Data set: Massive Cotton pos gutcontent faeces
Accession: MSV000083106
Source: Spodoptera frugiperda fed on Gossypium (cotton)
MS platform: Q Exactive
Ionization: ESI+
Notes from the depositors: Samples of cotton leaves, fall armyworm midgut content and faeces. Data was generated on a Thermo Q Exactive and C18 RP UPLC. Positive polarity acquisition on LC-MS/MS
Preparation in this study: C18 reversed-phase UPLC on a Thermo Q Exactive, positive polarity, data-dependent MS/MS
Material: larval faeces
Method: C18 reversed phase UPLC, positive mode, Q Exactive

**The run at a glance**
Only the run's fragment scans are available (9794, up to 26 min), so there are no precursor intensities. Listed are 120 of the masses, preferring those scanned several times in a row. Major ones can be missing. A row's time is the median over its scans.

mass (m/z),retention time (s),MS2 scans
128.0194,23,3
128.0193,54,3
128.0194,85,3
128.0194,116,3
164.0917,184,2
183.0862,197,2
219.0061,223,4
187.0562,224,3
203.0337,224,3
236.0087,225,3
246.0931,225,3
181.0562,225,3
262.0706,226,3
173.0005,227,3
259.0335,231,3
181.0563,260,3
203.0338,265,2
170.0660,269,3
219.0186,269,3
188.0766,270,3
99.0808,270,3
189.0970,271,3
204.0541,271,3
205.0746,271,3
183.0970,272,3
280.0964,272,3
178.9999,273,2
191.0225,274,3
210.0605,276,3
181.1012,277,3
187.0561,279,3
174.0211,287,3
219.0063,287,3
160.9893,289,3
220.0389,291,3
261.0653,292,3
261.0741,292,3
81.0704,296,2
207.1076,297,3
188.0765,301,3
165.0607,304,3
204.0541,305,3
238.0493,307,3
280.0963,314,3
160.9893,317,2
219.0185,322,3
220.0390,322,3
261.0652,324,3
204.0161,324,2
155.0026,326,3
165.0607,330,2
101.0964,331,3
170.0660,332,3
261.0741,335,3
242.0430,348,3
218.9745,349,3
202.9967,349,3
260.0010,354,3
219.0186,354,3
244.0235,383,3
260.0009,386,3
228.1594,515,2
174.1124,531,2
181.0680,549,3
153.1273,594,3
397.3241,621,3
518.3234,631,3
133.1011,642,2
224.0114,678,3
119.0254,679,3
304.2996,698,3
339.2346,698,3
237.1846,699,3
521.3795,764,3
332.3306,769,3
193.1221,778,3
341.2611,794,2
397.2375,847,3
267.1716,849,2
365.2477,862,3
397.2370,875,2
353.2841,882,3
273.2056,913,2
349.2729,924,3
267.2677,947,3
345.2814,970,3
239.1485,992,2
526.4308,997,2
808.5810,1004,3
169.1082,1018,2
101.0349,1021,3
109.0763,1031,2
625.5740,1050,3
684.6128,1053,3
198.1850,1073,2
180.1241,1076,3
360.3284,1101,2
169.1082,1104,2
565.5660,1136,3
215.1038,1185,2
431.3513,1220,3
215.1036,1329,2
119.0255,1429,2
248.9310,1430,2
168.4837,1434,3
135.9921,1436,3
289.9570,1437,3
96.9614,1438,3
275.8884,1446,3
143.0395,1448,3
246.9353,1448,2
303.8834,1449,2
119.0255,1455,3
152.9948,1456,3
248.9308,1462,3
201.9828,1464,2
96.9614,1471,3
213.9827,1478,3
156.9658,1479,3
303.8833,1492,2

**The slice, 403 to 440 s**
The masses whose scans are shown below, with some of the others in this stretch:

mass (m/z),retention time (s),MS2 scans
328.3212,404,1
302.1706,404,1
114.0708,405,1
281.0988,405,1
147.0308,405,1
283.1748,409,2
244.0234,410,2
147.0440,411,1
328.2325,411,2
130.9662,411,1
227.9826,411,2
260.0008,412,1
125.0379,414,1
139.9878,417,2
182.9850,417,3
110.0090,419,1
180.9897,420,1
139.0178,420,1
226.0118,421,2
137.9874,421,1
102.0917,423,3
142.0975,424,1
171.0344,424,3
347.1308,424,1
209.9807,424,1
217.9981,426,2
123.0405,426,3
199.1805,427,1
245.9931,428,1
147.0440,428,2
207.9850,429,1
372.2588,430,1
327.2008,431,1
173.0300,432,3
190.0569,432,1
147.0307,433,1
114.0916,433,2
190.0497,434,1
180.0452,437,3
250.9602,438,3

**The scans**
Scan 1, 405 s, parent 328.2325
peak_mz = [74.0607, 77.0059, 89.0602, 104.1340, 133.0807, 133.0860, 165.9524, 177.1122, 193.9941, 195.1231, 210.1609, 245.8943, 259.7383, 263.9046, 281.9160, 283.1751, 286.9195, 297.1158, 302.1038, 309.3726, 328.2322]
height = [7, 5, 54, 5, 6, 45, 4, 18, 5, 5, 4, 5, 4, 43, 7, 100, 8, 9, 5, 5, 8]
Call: Assigned ions: 283.1751 C12H27O7+, 177.1122 C8H17O4+, 133.0860 C6H13O3+, 89.0602 C4H9O2+. Ion C14H34NO7+, likely [M+NH4]+ of C14H30O7; structure open.
Structure candidates for C14H30O7 [M+NH4]+, most likely first:
- CCOCCOCCOCCOCCOCCOCCO (0.46)
- something else (0.54)

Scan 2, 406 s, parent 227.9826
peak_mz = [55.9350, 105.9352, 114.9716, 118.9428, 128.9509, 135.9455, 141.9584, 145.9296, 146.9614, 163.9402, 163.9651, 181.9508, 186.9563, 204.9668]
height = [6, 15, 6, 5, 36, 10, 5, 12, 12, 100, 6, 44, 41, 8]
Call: Reads as inorganic or metal-containing ion.

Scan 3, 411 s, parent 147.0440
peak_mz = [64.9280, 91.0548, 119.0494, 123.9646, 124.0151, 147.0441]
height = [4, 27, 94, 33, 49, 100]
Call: Assigned ions: 119.0494 C8H7O+, 91.0548 C7H7+. Composition C9H7O2+; not identified further.

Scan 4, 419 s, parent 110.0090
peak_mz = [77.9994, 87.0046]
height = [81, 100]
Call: Reads as magnesium adduct ion (MgC3H4NO2+).

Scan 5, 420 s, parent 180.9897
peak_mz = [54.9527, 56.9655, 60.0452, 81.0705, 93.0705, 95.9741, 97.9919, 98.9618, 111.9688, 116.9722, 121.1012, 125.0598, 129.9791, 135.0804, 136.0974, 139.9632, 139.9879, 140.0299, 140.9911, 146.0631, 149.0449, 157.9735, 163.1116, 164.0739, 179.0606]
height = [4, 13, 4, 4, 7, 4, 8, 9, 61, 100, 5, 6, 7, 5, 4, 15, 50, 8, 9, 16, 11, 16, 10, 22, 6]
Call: Reads as inorganic or metal-containing ion.

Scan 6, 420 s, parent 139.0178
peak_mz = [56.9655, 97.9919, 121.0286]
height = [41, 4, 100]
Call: Reads as inorganic or metal-containing ion. This scan alone may not settle the call.

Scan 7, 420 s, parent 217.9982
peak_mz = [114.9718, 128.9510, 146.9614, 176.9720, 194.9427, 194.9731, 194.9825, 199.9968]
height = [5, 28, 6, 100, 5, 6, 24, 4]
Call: Reads as inorganic or metal-containing ion.

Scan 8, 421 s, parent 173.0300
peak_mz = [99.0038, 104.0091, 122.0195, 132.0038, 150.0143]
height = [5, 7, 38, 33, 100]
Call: Reads as inorganic or metal-containing ion. This scan alone may not settle the call.

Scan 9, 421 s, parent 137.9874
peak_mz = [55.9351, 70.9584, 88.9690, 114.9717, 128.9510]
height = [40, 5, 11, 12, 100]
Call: Reads as inorganic or metal-containing ion.

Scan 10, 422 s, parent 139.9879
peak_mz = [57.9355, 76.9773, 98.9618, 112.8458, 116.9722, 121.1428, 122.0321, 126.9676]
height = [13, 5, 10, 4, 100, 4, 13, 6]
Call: Reads as inorganic or metal-containing ion.

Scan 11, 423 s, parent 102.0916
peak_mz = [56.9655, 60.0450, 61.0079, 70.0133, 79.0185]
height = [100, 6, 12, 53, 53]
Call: Tentative composition C5H12NO+. Possibly formed in the source. Some main peaks are unassigned, so the spectrum may be mixed.

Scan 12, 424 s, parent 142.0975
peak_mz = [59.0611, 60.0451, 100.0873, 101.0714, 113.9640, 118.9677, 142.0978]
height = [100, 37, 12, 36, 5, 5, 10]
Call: Fragments: 101.0714 C4H9N2O+, 100.0873 C4H10N3+, 60.0451 C2H6NO+, 59.0611 C2H7N2+. Composition C6H12N3O+; not identified further. Likely class: Carboxylic acids and derivatives.

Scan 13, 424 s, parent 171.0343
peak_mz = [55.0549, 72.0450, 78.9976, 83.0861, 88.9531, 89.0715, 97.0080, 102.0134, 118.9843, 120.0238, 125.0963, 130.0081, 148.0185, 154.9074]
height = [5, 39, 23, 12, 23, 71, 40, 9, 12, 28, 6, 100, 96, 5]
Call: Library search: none. No formula scored well. Small ions: 55.0549 C4H7+.

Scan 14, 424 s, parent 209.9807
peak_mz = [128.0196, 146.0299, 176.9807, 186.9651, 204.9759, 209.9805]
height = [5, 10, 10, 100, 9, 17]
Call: Reads as inorganic or metal-containing ion.

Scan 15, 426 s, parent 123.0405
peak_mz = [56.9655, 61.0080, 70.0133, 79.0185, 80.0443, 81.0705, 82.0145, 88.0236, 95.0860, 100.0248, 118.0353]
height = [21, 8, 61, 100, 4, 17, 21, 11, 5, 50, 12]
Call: Reads as magnesium adduct ion (MgC4H7N2O+).

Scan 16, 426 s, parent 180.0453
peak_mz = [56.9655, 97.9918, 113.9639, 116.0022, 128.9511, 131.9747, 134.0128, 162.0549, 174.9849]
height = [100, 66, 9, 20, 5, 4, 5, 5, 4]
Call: Reads as calcium adduct ion (CaC6H10N3O+).

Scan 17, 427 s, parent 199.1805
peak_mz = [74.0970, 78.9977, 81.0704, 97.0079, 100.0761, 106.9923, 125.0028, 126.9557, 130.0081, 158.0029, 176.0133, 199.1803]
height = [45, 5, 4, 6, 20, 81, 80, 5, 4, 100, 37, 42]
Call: Ion C11H23N2O+, likely [M+H]+ of C11H22N2O; structure open. Some main peaks are unassigned, so the spectrum may be mixed.

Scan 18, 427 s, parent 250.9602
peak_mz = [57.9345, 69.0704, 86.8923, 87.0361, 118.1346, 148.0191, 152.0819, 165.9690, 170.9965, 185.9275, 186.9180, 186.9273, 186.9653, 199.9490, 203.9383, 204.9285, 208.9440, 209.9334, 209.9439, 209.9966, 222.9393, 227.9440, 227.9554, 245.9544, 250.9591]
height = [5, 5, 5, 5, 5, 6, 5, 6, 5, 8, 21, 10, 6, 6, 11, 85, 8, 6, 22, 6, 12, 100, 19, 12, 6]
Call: Reads as inorganic or metal-containing ion.

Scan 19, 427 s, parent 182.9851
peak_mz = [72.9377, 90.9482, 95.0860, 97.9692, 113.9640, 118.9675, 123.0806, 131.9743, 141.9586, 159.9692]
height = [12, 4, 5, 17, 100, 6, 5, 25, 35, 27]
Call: Reads as inorganic or metal-containing ion.

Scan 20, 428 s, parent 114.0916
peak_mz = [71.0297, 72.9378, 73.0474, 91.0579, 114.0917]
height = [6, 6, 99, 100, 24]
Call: Composition C6H12NO+; not identified further. This scan alone may not settle the call. Some main peaks are unassigned, so the spectrum may be mixed.

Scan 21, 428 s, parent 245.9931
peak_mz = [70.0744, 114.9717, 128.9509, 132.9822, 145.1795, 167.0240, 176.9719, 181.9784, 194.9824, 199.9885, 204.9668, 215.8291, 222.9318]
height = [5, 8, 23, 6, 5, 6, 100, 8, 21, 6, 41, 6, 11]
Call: Reads as inorganic or metal-containing ion.

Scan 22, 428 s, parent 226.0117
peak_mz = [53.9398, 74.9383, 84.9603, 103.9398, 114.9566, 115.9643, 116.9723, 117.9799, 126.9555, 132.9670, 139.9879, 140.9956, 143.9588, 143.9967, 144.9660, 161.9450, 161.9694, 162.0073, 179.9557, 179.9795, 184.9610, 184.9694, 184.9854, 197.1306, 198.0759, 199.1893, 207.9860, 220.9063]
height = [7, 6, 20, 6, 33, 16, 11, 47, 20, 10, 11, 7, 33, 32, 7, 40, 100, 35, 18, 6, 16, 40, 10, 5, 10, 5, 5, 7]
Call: Reads as inorganic or metal-containing ion.

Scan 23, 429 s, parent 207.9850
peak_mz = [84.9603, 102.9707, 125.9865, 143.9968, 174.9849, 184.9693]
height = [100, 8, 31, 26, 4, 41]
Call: Reads as inorganic or metal-containing ion.

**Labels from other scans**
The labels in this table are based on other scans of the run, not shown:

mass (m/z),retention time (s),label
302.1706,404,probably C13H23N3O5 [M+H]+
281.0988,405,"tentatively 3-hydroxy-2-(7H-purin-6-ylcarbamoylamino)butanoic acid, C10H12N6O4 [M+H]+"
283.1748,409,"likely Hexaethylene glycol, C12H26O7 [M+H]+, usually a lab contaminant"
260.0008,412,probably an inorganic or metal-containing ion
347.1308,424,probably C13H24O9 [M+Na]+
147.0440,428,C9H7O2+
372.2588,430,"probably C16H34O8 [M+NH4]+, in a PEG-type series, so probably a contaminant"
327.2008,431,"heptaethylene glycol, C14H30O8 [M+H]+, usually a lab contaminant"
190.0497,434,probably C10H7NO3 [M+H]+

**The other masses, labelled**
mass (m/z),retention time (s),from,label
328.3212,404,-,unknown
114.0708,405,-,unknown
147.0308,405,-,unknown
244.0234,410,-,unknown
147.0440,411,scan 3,C9H7O2+
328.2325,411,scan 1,"probably C14H30O7 [M+NH4]+, in a PEG-type series, so probably a contaminant"
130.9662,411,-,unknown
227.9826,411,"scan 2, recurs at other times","probably an inorganic or metal-containing ion (perhaps background, or a peak's tail)"
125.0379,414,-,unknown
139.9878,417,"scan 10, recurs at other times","probably an inorganic or metal-containing ion (perhaps background, or a peak's tail)"
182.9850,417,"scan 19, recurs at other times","probably an inorganic or metal-containing ion (perhaps background, or a peak's tail)"
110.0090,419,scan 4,probably a magnesium adduct ion
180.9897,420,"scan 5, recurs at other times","probably an inorganic or metal-containing ion (perhaps background, or a peak's tail)"
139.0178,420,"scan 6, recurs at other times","probably an inorganic or metal-containing ion (perhaps background, or a peak's tail)"
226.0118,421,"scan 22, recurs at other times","probably an inorganic or metal-containing ion (perhaps background, or a peak's tail)"
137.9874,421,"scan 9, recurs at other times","probably an inorganic or metal-containing ion (perhaps background, or a peak's tail)"
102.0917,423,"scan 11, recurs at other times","tentatively C5H12NO+ (the spectrum may be mixed) (perhaps background, or a peak's tail)"
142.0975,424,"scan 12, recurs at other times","C6H12N3O+ (perhaps background, or a peak's tail)"
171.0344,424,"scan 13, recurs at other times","unknown (perhaps background, or a peak's tail)"
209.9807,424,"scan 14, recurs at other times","probably an inorganic or metal-containing ion (perhaps background, or a peak's tail)"
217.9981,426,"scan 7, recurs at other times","probably an inorganic or metal-containing ion (perhaps background, or a peak's tail)"
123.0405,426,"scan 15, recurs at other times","probably a magnesium adduct ion (perhaps background, or a peak's tail)"
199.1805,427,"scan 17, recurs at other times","probably C11H22N2O [M+H]+ (the spectrum may be mixed) (perhaps background, or a peak's tail)"
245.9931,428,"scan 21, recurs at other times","probably an inorganic or metal-containing ion (perhaps background, or a peak's tail)"
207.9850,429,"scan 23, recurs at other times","probably an inorganic or metal-containing ion (perhaps background, or a peak's tail)"
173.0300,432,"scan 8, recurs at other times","probably an inorganic or metal-containing ion (perhaps background, or a peak's tail)"
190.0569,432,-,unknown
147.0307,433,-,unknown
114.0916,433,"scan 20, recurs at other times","probably C6H12NO+ (the spectrum may be mixed) (perhaps background, or a peak's tail)"
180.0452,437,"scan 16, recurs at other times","probably a calcium adduct ion (perhaps background, or a peak's tail)"
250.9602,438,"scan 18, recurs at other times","probably an inorganic or metal-containing ion (perhaps background, or a peak's tail)"